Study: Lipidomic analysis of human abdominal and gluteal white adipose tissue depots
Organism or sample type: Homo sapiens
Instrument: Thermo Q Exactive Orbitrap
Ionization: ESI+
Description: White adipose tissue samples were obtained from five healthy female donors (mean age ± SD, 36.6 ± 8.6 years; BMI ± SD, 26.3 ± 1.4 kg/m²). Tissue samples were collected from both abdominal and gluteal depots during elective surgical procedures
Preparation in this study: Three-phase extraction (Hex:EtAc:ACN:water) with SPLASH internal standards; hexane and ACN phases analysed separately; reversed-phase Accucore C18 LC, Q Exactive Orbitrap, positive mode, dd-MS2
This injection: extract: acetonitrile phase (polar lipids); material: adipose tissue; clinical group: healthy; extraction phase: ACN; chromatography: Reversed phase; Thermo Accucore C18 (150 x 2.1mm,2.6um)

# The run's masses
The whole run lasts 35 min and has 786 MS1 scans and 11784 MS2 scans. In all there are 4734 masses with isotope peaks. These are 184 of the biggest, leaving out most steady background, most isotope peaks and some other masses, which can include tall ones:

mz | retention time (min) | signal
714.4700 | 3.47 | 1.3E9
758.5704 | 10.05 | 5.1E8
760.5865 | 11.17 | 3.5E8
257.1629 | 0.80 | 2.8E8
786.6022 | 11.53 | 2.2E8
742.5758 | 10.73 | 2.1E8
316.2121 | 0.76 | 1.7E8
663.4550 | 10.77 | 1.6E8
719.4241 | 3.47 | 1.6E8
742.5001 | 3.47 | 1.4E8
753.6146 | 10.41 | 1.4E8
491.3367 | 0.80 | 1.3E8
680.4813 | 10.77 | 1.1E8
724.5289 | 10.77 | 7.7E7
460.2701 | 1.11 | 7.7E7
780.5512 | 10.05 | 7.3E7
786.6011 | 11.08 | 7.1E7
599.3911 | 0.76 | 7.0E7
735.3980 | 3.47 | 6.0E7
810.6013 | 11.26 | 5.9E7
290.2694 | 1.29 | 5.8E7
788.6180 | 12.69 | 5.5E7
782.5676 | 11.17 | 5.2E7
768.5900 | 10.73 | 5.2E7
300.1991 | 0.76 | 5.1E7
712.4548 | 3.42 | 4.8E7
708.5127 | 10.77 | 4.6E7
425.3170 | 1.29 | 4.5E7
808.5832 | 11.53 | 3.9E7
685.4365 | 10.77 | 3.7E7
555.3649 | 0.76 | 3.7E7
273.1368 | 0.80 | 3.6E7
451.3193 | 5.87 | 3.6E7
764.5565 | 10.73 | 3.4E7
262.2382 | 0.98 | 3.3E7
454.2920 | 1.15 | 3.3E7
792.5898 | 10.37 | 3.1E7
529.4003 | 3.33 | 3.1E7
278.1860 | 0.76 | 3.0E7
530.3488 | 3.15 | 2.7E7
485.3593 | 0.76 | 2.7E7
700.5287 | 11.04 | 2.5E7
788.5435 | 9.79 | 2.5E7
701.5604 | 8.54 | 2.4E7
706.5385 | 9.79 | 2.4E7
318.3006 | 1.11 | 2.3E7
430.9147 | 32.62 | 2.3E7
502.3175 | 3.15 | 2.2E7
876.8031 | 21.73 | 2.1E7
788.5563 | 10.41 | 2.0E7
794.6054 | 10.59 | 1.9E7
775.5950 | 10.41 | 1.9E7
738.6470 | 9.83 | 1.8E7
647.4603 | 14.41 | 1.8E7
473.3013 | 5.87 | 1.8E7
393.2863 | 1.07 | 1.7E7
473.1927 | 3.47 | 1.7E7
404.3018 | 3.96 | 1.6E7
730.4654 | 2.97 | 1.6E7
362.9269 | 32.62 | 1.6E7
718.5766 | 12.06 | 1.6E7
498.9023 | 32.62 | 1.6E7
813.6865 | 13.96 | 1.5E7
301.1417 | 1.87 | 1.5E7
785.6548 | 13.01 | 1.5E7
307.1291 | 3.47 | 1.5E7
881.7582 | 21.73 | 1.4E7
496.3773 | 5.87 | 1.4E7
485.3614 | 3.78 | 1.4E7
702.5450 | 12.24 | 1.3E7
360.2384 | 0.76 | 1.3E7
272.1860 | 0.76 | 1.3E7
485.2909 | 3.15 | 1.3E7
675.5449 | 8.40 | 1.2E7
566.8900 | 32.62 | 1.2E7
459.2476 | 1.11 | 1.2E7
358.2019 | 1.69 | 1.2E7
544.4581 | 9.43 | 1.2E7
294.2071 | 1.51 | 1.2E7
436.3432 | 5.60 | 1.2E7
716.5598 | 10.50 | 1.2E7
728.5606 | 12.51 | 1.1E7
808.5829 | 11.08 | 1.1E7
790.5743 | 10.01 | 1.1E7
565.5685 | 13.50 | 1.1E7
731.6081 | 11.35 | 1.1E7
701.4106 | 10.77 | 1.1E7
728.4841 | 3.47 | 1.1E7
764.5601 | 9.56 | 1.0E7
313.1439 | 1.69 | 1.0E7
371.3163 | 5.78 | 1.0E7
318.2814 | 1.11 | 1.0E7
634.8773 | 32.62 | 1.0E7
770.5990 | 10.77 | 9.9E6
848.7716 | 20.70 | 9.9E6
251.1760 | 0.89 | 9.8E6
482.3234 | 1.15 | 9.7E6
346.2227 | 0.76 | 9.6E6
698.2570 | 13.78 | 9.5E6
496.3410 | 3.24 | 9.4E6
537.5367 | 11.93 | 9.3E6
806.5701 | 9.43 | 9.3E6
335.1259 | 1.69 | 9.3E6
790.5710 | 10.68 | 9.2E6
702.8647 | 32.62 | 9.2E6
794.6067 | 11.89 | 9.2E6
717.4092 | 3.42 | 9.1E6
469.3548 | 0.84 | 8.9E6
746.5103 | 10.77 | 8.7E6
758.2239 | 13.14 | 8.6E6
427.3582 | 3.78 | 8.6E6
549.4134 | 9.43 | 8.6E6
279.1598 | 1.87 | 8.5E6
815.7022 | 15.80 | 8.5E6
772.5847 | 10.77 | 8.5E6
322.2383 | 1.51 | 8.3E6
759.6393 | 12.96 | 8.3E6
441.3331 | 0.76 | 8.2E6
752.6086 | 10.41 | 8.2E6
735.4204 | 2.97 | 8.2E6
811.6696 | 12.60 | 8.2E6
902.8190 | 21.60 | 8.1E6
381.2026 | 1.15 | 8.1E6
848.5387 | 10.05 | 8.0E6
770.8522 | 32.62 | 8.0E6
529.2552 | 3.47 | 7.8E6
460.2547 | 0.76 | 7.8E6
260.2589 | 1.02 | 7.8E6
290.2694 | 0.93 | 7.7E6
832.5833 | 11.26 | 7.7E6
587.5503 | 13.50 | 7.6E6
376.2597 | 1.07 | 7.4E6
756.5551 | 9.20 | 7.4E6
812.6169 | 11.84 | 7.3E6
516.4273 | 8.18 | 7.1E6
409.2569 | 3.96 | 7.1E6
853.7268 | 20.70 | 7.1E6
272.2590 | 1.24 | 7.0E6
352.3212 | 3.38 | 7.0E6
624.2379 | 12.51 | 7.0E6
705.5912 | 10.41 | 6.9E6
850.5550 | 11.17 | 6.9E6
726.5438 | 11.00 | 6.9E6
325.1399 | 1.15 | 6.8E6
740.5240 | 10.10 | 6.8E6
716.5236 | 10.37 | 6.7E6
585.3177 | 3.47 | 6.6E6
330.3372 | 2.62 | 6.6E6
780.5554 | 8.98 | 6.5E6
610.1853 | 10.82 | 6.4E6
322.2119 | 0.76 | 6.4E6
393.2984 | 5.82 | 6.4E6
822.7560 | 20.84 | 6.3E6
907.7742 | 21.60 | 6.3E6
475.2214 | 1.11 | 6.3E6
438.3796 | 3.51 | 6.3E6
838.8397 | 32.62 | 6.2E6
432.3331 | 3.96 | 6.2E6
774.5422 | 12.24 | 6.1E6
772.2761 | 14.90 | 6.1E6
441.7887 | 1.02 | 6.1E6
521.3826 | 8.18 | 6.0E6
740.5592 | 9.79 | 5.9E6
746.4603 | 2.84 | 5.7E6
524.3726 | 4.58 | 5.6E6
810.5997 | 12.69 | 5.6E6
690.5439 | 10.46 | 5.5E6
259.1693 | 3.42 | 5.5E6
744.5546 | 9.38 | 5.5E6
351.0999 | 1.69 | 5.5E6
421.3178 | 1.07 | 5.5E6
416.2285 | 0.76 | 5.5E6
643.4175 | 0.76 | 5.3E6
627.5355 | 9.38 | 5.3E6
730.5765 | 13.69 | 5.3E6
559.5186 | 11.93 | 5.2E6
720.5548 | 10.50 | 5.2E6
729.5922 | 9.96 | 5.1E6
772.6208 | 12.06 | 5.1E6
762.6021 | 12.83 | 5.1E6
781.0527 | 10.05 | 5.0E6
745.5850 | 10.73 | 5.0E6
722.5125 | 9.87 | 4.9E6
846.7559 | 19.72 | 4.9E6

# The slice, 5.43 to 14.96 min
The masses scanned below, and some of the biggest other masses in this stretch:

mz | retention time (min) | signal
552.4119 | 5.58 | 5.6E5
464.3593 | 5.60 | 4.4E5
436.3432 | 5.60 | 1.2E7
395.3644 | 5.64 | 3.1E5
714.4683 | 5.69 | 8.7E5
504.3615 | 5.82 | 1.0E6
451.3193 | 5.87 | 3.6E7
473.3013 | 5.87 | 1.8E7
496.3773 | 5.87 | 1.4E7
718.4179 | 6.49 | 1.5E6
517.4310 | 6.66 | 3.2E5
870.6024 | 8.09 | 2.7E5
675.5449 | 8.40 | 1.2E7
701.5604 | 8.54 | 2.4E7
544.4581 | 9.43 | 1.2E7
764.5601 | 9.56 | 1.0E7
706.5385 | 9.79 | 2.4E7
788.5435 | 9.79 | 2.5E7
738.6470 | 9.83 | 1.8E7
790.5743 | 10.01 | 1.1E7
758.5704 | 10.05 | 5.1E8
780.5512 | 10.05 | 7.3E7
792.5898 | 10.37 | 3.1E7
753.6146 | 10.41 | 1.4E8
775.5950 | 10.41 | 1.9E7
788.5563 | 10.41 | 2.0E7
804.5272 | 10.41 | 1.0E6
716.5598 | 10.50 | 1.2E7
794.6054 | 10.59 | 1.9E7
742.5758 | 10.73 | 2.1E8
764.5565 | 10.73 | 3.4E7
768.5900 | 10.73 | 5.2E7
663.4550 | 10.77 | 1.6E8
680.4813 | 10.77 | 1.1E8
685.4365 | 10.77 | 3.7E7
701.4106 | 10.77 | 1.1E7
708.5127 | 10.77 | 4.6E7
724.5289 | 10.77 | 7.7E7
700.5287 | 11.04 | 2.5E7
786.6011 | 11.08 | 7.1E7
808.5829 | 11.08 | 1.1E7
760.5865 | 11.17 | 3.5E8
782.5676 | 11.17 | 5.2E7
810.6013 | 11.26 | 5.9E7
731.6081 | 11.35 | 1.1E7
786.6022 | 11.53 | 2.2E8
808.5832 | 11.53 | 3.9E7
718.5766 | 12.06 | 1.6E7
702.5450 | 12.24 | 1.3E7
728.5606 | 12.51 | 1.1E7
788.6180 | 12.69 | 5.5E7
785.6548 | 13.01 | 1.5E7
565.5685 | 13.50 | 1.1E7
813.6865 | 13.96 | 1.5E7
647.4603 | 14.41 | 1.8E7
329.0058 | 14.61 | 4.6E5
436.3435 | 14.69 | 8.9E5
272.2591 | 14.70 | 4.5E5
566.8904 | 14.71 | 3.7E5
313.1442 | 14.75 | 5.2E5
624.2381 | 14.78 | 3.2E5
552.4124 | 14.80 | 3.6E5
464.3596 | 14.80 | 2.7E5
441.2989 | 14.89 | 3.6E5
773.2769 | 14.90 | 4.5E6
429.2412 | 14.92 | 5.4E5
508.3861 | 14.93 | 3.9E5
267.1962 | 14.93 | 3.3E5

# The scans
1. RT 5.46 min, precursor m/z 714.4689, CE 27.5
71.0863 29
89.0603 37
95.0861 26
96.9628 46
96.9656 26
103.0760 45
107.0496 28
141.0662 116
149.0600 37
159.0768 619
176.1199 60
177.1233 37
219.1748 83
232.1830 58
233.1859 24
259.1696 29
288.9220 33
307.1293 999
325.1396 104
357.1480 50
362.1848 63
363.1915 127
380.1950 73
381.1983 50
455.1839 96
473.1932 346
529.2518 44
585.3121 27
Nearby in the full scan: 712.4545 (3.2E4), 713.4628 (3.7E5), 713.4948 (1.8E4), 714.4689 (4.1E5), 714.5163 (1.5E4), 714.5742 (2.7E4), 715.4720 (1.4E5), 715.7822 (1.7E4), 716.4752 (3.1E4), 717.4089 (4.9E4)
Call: Likely Antioxidant 697, CC(C)(C)c1cc(CCC(=O)OCCNC(=O)C(=O)NCCOC(=O)CCc2cc(C(C)(C)C)c(O)c(C(C)(C)C)c2)cc(C(C)(C)C)c1O (C40H60N2O8, [M+NH4]+).
Candidates for C40H60N2O8 [M+NH4]+, with the chance of each:
0.82 Antioxidant 697, CC(C)(C)c1cc(CCC(=O)OCCNC(=O)C(=O)NCCOC(=O)CCc2cc(C(C)(C)C)c(O)c(C(C)(C)C)c2)cc(C(C)(C)C)c1O
0.18 something else
Peak assignments:
103.0760: C5H11O2+
141.0662: C6H9N2O2+
159.0768: C6H11N2O3+
219.1748: C15H23O+ (*Cc1cc(C(C)(C)C)c(O)c(C(C)(C)C)c1)
307.1293: C15H19N2O5+
325.1396: C15H21N2O6+
363.1915: C19H27N2O5+
381.1983: C26H25N2O+
473.1932: C24H29N2O8+

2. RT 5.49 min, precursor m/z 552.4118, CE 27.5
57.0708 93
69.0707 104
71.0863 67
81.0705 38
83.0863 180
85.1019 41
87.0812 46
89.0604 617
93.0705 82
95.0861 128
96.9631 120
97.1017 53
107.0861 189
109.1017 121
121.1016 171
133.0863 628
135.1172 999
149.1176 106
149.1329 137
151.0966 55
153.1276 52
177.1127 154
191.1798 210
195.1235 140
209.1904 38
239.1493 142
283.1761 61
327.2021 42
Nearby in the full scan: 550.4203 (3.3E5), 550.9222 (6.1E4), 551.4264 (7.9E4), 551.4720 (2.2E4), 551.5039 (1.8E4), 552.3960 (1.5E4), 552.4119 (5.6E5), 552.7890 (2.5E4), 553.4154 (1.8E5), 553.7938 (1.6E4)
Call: Ion formula probably C28H58NO9+.
Peak assignments:
57.0708: C4H9+
69.0707: C5H9+
71.0863: C5H11+
83.0863: C6H11+
85.1019: C6H13+
87.0812: C5H11O+
89.0604: C4H9O2+
93.0705: C7H9+
95.0861: C7H11+
97.1017: C7H13+
107.0861: C8H11+
109.1017: C8H13+
121.1016: C9H13+
133.0863: C6H13O3+
135.1172: C10H15+
149.1176: C7H17O3+
149.1329: C11H17+
151.0966: C6H15O4+
153.1276: C10H17O+
177.1127: C8H17O4+
191.1798: C14H23+
195.1235: C8H19O5+
239.1493: C10H23O6+
283.1761: C12H27O7+
327.2021: C14H31O8+

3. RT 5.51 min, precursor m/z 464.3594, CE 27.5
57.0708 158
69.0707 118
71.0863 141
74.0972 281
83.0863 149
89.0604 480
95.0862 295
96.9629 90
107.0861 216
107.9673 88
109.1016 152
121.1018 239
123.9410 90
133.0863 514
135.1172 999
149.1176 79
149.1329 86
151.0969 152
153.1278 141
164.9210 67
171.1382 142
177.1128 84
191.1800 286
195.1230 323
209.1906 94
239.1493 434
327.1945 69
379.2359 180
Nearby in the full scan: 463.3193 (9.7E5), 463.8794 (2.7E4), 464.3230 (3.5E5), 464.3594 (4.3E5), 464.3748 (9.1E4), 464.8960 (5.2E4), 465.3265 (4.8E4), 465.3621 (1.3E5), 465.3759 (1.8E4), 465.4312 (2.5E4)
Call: Ion formula probably C24H50NO7+. The call may need more than this one scan. The spectrum may be mixed.
Peak assignments:
57.0708: C4H9+
69.0707: C5H9+
71.0863: C5H11+
83.0863: C6H11+
95.0862: C7H11+
107.0861: C8H11+
109.1016: C8H13+
121.1018: C9H13+
135.1172: C10H15+
149.1176: C7H17O3+
149.1329: C11H17+
151.0969: C6H15O4+
153.1278: C10H17O+
171.1382: C10H19O2+
191.1800: C14H23+
195.1230: C8H19O5+
209.1906: C14H25O+
239.1493: C10H23O6+

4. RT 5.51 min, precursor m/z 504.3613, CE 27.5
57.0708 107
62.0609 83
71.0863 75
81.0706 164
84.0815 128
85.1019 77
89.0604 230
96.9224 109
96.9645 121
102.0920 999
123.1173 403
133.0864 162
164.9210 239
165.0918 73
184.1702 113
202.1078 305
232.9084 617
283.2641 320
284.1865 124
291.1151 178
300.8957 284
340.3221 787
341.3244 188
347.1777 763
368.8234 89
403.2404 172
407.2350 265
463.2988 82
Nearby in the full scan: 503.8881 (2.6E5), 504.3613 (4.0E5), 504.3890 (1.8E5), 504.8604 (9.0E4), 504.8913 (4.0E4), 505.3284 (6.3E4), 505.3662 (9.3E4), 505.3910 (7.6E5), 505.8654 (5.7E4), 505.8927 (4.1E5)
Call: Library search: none. No formula scored well. By mass alone: 165.0918 C10H13O2+, 133.0864 C6H13O3+, 123.1173 C9H15+, 102.0920 C5H12NO+, 89.0604 C4H9O2+, 85.1019 C6H13+, 84.0815 C5H10N+, 81.0706 C6H9+, 71.0863 C5H11+. The spectrum may be mixed.

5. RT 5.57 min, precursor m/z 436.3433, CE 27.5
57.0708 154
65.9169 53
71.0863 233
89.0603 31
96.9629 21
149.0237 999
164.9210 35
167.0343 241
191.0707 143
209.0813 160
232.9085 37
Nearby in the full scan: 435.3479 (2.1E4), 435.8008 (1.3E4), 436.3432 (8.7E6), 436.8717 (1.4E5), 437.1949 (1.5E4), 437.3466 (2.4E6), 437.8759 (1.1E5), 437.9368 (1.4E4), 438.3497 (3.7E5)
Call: Tentatively Diisononyl phthalate, CC(C)CCCCCCOC(=O)c1ccccc1C(=O)OCCCCCCC(C)C or a related isomer (C26H42O4, [M+NH4]+).
Candidates for C26H42O4 [M+NH4]+, with the chance of each:
0.27 Diisononyl phthalate, CC(C)CCCCCCOC(=O)c1ccccc1C(=O)OCCCCCCC(C)C
0.03 3-O-pentadecyl 1-O-propyl benzene-1,3-dicarboxylate, CCCCCCCCCCCCCCCOC(=O)c1cccc(C(=O)OCCC)c1
0.03 Dinonyl phthalate, CCCCCCCCCOC(=O)c1ccccc1C(=O)OCCCCCCCCC
0.03 Octyl decyl phthalate, CCCCCCCCCCOC(=O)c1ccccc1C(=O)OCCCCCCCC
0.64 something else
Peak assignments:
57.0708: C4H9+
71.0863: C5H11+
149.0237: C8H5O3+
167.0343: C8H7O4+
191.0707: C11H11O3+
209.0813: C11H13O4+

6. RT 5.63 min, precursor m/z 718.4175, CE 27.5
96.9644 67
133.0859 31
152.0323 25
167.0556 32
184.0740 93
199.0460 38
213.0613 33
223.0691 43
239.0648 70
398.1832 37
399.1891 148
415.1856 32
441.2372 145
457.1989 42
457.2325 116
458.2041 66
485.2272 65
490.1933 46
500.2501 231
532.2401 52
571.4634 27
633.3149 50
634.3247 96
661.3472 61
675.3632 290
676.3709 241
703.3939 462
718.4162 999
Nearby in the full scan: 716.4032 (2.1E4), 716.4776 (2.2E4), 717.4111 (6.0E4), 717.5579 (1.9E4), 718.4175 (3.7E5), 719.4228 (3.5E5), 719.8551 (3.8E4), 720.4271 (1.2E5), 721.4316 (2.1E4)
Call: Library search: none. No formula scored well. Neutral losses: C3H6 to 676.3709. By mass alone: 133.0859 C6H13O3+.

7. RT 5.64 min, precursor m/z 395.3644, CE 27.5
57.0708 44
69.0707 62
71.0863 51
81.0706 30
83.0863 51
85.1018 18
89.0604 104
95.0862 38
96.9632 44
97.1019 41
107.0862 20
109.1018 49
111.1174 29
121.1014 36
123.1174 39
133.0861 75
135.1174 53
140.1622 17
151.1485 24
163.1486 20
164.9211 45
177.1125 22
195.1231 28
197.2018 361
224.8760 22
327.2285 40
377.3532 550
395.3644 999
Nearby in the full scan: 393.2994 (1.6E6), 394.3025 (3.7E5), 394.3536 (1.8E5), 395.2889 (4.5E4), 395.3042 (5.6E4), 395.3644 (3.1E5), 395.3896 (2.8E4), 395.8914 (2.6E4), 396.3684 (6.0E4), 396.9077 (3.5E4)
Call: Ion formula probably C24H47N2O2+.
Candidates for C24H46N2O2 [M+H]+, with the chance of each:
0.35 1,14-diazacyclohexacosane-2,15-dione, O=C1CCCCCCCCCCCNC(=O)CCCCCCCCCCCN1
0.65 something else
Peak assignments:
57.0708: C4H9+
69.0707: C5H9+
71.0863: C5H11+
81.0706: C6H9+
83.0863: C6H11+
95.0862: C7H11+
97.1019: C7H13+
109.1018: C8H13+
111.1174: C8H15+
121.1014: C9H13+
123.1174: C9H15+
135.1174: C10H15+
151.1485: C11H19+
197.2018: C12H25N2+
377.3532: C24H45N2O+
395.3644: C24H47N2O2+ (precursor)

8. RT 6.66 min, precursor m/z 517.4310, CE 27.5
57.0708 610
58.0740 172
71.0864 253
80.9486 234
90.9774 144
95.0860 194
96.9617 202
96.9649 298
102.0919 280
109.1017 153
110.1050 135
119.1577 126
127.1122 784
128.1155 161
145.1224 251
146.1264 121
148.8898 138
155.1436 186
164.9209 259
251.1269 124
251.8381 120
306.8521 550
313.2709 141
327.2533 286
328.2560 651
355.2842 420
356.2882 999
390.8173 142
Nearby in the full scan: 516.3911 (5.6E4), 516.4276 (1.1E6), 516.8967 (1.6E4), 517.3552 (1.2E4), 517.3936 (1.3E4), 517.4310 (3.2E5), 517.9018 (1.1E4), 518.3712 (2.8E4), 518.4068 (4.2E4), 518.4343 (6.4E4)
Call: The ion is C29H58NO6+. What was isolated is the M+1 isotope of that ion.

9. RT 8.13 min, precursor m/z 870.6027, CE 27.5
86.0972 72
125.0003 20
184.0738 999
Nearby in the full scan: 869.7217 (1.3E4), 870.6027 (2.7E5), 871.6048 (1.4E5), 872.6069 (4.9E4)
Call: Ion formula probably C51H85NO8P+.
Peak assignments:
86.0972: C5H12N+
184.0738: C5H15NO4P+

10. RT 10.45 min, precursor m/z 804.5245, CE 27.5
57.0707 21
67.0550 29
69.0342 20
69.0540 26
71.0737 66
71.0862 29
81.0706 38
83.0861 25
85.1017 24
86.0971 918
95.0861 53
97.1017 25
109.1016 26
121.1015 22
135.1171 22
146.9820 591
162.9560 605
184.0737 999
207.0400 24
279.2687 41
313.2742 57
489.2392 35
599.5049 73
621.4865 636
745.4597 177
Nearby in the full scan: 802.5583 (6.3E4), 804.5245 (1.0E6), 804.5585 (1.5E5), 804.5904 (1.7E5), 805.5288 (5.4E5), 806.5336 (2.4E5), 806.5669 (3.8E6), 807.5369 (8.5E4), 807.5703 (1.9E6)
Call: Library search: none. No formula scored well. By mass alone: 95.0861 C7H11+, 86.0971 C5H12N+.

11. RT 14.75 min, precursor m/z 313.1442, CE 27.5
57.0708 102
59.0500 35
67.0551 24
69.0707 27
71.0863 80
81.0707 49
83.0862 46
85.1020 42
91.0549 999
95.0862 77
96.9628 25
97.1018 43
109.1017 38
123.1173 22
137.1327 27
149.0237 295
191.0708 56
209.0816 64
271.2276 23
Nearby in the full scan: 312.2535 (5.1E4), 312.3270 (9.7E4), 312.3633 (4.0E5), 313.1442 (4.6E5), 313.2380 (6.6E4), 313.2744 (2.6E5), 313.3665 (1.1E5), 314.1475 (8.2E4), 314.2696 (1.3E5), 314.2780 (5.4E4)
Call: [M+H]+ of C19H20O4; probably Benzyl butyl phthalate, CCCCOC(=O)c1ccccc1C(=O)OCc1ccccc1 or a near isomer. Likely class: Benzene and substituted derivatives. The spectrum may be mixed.
Peak assignments:
57.0708: C4H9+
71.0863: C5H11+
81.0707: C6H9+
83.0862: C6H11+
85.1020: C6H13+
91.0549: C7H7+
95.0862: C7H11+
97.1018: C7H13+
149.0237: C8H5O3+
191.0708: C11H11O3+
209.0816: C11H13O4+

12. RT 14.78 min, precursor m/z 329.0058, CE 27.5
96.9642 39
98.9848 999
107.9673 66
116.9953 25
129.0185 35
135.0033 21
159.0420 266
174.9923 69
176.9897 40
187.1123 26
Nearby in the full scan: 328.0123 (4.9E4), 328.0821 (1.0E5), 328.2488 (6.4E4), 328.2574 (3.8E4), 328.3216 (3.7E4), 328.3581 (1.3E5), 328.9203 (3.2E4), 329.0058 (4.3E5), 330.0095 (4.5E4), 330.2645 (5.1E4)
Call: Ion formula probably C9H19Cl3O4P+. What was isolated is the M+2 isotope of that ion.

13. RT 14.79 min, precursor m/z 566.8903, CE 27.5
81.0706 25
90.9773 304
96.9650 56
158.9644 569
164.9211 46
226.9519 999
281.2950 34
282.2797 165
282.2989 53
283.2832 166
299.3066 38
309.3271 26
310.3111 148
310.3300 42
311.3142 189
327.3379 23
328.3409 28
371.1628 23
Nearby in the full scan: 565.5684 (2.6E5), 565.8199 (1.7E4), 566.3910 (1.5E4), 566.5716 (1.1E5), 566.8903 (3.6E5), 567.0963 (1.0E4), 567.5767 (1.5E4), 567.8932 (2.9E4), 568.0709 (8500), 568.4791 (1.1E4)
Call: Reads as salt cluster ion.

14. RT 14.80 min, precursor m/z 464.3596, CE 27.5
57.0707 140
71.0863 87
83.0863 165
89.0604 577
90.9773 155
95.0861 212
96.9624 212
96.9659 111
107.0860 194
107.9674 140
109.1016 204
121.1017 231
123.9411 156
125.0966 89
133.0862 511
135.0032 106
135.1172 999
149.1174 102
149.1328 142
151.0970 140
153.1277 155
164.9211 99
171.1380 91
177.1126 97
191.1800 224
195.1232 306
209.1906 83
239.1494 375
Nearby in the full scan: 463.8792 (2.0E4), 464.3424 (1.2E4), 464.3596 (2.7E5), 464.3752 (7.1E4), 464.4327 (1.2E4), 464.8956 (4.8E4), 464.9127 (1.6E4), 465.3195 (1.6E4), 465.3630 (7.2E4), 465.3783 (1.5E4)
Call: Ion formula probably C24H50NO7+. The call may need more than this one scan.
Candidates for C24H46O7 [M+NH4]+, with the chance of each:
0.48 Tetraethylene glycol di(2-ethylhexanoate), CCCCC(CC)C(=O)OCCOCCOCCOCCOC(=O)C(CC)CCCC
0.03 2-[2-[2-(2-octanoyloxyethoxy)ethoxy]ethoxy]ethyl octanoate, CCCCCCCC(=O)OCCOCCOCCOCCOC(=O)CCCCCCC
0.49 something else
Peak assignments:
57.0707: C4H9+
71.0863: C5H11+
83.0863: C6H11+
95.0861: C7H11+
107.0860: C8H11+
109.1016: C8H13+
121.1017: C9H13+
125.0966: C8H13O+
135.1172: C10H15+
149.1174: C7H17O3+
149.1328: C11H17+
151.0970: C6H15O4+
153.1277: C10H17O+
171.1380: C10H19O2+
191.1800: C14H23+
195.1232: C8H19O5+
209.1906: C14H25O+
239.1494: C10H23O6+

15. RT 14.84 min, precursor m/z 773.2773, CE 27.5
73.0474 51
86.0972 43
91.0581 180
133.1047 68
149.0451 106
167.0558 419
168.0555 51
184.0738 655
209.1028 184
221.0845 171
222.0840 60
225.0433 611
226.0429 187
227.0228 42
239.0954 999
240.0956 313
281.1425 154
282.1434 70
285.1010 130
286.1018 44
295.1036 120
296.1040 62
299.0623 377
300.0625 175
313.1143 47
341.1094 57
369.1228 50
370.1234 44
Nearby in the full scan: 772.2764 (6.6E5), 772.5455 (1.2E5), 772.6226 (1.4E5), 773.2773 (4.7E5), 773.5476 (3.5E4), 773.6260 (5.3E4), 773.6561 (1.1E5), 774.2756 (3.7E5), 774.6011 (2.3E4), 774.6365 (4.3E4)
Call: Reads as siloxane background ion. A better scan would help confirm this.

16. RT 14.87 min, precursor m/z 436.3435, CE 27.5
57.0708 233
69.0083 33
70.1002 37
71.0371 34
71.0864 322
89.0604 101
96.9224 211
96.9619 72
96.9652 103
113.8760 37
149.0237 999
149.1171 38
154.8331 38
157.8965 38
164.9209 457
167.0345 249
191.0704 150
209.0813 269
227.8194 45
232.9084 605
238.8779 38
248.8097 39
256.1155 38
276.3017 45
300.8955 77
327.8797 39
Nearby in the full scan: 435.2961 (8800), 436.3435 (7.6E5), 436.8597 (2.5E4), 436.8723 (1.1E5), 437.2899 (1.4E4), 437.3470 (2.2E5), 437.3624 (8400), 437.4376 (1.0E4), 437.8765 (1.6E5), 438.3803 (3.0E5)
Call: Ion formula probably C26H46NO4+. Another ion of the same compound would help confirm this.
Peak assignments:
57.0708: C4H9+
71.0864: C5H11+
149.0237: C8H5O3+
167.0345: C8H7O4+
191.0704: C11H11O3+
209.0813: C11H13O4+

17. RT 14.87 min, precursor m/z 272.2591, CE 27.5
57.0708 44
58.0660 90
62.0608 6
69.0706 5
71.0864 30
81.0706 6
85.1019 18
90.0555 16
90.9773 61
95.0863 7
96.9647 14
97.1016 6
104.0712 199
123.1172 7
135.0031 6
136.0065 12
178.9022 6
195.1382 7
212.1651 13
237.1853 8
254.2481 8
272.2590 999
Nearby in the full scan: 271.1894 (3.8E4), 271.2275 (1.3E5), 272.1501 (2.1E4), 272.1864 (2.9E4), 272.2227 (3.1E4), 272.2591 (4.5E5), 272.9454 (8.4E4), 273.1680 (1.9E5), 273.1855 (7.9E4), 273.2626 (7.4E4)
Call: Tentatively 2-(Dodecyldimethylammonio)acetate, CCCCCCCCCCCC[N+](C)(C)CC(=O)[O-] or a related isomer (C16H33NO2, [M+H]+). Likely class: Carboxylic acids and derivatives.
Peak assignments:
57.0708: C4H9+
58.0660: C3H8N+
71.0864: C5H11+
85.1019: C6H13+
90.0555: C3H8NO2+
104.0712: C4H10NO2+
254.2481: C16H32NO+
272.2590: C16H34NO2+ (precursor)

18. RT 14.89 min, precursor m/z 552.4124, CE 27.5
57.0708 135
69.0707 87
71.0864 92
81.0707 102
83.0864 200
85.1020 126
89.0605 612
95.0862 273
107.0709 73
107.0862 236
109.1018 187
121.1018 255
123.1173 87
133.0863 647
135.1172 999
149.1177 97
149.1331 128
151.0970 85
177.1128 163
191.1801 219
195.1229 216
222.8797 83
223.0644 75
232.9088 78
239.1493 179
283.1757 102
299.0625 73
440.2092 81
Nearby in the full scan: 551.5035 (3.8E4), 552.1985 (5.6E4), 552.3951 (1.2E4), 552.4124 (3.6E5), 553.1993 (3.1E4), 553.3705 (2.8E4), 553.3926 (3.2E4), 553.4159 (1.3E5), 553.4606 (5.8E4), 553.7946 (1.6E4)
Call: Ion formula probably C28H58NO9+.
Peak assignments:
57.0708: C4H9+
69.0707: C5H9+
71.0864: C5H11+
81.0707: C6H9+
83.0864: C6H11+
85.1020: C6H13+
89.0605: C4H9O2+
95.0862: C7H11+
107.0709: C4H11O3+
107.0862: C8H11+
109.1018: C8H13+
121.1018: C9H13+
123.1173: C9H15+
133.0863: C6H13O3+
135.1172: C10H15+
149.1177: C7H17O3+
149.1331: C11H17+
151.0970: C6H15O4+
177.1128: C8H17O4+
191.1801: C14H23+
195.1229: C8H19O5+
239.1493: C10H23O6+
283.1757: C12H27O7+

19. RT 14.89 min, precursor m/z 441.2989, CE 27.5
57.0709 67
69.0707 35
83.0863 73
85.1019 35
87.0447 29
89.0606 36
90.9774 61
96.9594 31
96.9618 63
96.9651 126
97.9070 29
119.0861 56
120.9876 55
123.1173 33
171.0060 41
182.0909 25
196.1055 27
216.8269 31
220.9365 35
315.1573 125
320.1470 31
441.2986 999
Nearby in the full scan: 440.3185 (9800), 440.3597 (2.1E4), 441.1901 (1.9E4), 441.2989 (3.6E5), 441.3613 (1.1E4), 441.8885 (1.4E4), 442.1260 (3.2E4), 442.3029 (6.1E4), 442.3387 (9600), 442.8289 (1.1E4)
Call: Ion formula probably C26H42NaO4+. A better scan would help confirm this.
Candidates for C26H42O4 [M+Na]+, with the chance of each:
0.21 Diisononyl phthalate, CC(C)CCCCCCOC(=O)c1ccccc1C(=O)OCCCCCCC(C)C
0.79 something else
Peak assignments:
57.0709: C4H9+
69.0707: C5H9+
83.0863: C6H11+
85.1019: C6H13+
87.0447: C4H7O2+
119.0861: C9H11+
123.1173: C9H15+
315.1573: C17H24NaO4+
441.2986: C26H42NaO4+ (precursor)

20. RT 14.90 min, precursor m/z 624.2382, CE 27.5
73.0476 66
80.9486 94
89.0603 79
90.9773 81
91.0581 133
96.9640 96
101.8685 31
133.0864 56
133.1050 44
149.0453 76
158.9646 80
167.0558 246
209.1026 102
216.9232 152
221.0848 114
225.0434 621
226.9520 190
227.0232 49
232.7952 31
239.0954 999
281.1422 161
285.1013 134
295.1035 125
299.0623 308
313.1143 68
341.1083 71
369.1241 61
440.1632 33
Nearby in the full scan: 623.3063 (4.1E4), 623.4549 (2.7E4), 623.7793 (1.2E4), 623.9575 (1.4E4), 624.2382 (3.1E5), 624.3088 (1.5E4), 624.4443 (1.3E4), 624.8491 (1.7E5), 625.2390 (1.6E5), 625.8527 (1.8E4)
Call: Reads as siloxane background ion.

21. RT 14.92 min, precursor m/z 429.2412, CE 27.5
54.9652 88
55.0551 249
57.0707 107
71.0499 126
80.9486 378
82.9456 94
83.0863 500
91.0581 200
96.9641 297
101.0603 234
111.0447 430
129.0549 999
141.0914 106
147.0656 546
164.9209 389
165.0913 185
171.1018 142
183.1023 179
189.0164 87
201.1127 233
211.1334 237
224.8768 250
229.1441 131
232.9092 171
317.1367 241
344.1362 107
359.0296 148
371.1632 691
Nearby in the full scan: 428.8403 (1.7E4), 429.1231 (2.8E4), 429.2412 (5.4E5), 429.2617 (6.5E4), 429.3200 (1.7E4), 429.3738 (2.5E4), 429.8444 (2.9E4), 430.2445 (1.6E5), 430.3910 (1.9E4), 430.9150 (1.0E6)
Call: Probably not a sample metabolite as such: magnesium adduct ion, MgC14H37N4O9+.

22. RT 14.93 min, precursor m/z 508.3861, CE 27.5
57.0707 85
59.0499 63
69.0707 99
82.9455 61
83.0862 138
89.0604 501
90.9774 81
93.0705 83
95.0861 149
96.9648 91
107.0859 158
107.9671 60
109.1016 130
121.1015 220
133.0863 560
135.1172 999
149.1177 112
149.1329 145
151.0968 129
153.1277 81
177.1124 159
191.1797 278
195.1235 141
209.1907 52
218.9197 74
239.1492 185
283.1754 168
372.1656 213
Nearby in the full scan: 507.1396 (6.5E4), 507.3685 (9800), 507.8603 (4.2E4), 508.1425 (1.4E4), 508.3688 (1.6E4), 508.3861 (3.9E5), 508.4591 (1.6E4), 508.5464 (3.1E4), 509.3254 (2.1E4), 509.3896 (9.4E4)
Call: Ion C26H54NO8+, likely [M+NH4]+ of C26H50O8; structure open.
Peak assignments:
57.0707: C4H9+
59.0499: C3H7O+
69.0707: C5H9+
83.0862: C6H11+
89.0604: C4H9O2+
93.0705: C7H9+
95.0861: C7H11+
107.0859: C8H11+
109.1016: C8H13+
121.1015: C9H13+
133.0863: C6H13O3+
135.1172: C10H15+
149.1177: C7H17O3+
149.1329: C11H17+
151.0968: C6H15O4+
153.1277: C10H17O+
177.1124: C8H17O4+
191.1797: C14H23+
195.1235: C8H19O5+
209.1907: C14H25O+
239.1492: C10H23O6+
283.1754: C12H27O7+

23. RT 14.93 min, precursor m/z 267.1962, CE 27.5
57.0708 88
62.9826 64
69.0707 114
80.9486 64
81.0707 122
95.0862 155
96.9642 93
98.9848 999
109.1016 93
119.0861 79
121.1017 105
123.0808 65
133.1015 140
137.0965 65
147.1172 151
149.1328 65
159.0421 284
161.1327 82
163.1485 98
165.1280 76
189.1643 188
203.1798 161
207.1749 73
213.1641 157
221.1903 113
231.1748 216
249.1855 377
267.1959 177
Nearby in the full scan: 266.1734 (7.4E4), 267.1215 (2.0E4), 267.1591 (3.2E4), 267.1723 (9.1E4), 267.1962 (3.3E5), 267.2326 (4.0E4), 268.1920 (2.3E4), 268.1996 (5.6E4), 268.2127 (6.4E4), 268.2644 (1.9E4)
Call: The ion is C16H27O3+.
Peak assignments:
57.0708: C4H9+
69.0707: C5H9+
81.0707: C6H9+
95.0862: C7H11+
109.1016: C8H13+
119.0861: C9H11+
121.1017: C9H13+
123.0808: C8H11O+
133.1015: C10H13+
137.0965: C9H13O+
147.1172: C11H15+
149.1328: C11H17+
161.1327: C12H17+
163.1485: C12H19+
165.1280: C11H17O+
189.1643: C14H21+
203.1798: C15H23+
207.1749: C14H23O+
213.1641: C16H21+
221.1903: C15H25O+
231.1748: C16H23O+
249.1855: C16H25O2+
267.1959: C16H27O3+ (precursor)

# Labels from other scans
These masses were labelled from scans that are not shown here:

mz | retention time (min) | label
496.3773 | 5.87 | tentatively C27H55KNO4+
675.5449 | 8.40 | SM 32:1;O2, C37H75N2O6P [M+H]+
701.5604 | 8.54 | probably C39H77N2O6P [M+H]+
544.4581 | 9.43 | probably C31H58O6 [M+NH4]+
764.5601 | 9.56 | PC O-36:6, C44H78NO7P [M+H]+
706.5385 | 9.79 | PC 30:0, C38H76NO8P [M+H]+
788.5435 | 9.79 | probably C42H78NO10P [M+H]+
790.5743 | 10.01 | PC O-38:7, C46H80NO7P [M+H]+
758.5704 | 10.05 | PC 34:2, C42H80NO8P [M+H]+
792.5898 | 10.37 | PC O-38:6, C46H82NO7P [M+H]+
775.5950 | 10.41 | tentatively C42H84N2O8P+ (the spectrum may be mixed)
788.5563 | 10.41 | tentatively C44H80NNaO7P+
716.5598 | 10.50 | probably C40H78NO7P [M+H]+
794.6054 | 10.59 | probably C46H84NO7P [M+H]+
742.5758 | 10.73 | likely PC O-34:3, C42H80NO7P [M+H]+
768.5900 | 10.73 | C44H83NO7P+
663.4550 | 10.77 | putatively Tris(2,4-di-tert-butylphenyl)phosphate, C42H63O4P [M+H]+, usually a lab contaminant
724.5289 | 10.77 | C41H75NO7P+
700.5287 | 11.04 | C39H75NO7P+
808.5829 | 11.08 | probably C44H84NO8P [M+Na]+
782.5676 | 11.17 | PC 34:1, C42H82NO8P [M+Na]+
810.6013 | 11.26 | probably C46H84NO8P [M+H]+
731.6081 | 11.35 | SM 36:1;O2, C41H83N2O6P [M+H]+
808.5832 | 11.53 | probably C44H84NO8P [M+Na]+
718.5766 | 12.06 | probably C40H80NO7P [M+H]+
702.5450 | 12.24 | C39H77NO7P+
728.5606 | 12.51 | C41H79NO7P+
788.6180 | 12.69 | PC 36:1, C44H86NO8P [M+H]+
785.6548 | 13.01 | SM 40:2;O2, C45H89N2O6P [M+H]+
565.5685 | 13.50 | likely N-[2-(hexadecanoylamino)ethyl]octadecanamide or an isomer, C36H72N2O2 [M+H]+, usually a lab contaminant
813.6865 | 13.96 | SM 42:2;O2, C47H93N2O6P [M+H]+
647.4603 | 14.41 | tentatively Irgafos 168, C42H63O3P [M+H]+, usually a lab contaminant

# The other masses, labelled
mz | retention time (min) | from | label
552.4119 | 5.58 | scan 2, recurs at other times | tentatively C28H58NO9+ (perhaps background, or a peak's tail)
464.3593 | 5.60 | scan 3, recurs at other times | tentatively C24H50NO7+ (the spectrum may be mixed) (perhaps background, or a peak's tail)
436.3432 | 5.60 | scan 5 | tentatively Diisononyl phthalate or an isomer, C26H42O4 [M+NH4]+, usually a lab contaminant
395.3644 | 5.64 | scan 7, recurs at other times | tentatively C24H47N2O2+ (perhaps background, or a peak's tail)
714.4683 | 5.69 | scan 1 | likely Antioxidant 697, C40H60N2O8 [M+NH4]+, usually a lab contaminant
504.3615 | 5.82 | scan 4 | unlabelled
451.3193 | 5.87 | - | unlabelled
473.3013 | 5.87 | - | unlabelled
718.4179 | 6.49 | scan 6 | unlabelled
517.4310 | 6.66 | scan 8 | perhaps an isotope peak of C29H58NO6+
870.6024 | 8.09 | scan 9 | tentatively C51H85NO8P+
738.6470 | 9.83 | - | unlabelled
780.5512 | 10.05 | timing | probably [M+Na]+ of the molecule that gives 758.5704 (PC 34:2)
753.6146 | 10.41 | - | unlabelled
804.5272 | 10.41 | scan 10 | unlabelled
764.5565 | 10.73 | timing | probably [M+Na]+ of the molecule that gives 742.5758 (likely PC O-34:3)
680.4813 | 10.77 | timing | probably [M+NH4]+ of the molecule that gives 663.4550 (putatively Tris(2,4-di-tert-butylphenyl)phosphate), usually a lab contaminant
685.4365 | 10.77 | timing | probably [M+Na]+ of the molecule that gives 663.4550 (putatively Tris(2,4-di-tert-butylphenyl)phosphate), usually a lab contaminant
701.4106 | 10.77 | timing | probably [M+K]+ of the molecule that gives 663.4550 (putatively Tris(2,4-di-tert-butylphenyl)phosphate), usually a lab contaminant
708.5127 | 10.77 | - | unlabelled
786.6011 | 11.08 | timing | probably [M+H]+ of the molecule that gives 808.5829 (C44H84NO8P)
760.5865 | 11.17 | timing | probably [M+H]+ of the molecule that gives 782.5676 (PC 34:1)
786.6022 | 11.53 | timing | probably [M+H]+ of the molecule that gives 808.5832 (C44H84NO8P)
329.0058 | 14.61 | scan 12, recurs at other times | perhaps an isotope peak of C9H19Cl3O4P+ (perhaps background, or a peak's tail)
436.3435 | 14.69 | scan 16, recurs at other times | tentatively C26H46NO4+ (perhaps background, or a peak's tail)
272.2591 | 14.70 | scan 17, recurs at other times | tentatively 2-(Dodecyldimethylammonio)acetate or an isomer, C16H33NO2 [M+H]+, usually a lab contaminant (perhaps background, or a peak's tail)
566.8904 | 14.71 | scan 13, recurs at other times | probably a salt cluster ion (perhaps background, or a peak's tail)
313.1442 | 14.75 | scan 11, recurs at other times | likely Benzyl butyl phthalate or an isomer, C19H20O4 [M+H]+ (the spectrum may be mixed), usually a lab contaminant (perhaps background, or a peak's tail)
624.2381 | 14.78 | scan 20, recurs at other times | probably a siloxane background ion (perhaps background, or a peak's tail)
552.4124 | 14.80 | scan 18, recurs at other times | tentatively C28H58NO9+ (perhaps background, or a peak's tail)
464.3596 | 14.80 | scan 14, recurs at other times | tentatively C24H50NO7+ (perhaps background, or a peak's tail)
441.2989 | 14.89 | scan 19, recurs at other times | tentatively C26H42NaO4+ (perhaps background, or a peak's tail)
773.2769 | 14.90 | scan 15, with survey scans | probably an isotope peak of 772.2761
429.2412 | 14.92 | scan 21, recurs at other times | probably a magnesium adduct ion (perhaps background, or a peak's tail)
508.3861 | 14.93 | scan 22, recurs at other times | probably C26H50O8 [M+NH4]+ (perhaps background, or a peak's tail)
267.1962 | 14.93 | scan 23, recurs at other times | C16H27O3+ (perhaps background, or a peak's tail)

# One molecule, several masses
- At 10.05 min, 2 masses probably come from one molecule, PC 34:2 (C42H80NO8P): 758.5704 [M+H]+ and 780.5512 [M+Na]+.
- At 10.73 min, 2 masses probably come from one molecule, likely PC O-34:3 (C42H80NO7P): 742.5758 [M+H]+ and 764.5565 [M+Na]+.
- At 10.77 min, 4 masses probably come from one molecule, putatively Tris(2,4-di-tert-butylphenyl)phosphate (C42H63O4P), usually a lab contaminant: 663.4550 [M+H]+, 685.4365 [M+Na]+, 680.4813 [M+NH4]+ and 701.4106 [M+K]+.
- At 11.08 min, 2 masses probably come from one molecule, C44H84NO8P: 808.5829 [M+Na]+ and 786.6011 [M+H]+.
- At 11.17 min, 2 masses probably come from one molecule, PC 34:1 (C42H82NO8P): 782.5676 [M+Na]+ and 760.5865 [M+H]+.
- At 11.53 min, 2 masses probably come from one molecule, C44H84NO8P: 808.5832 [M+Na]+ and 786.6022 [M+H]+.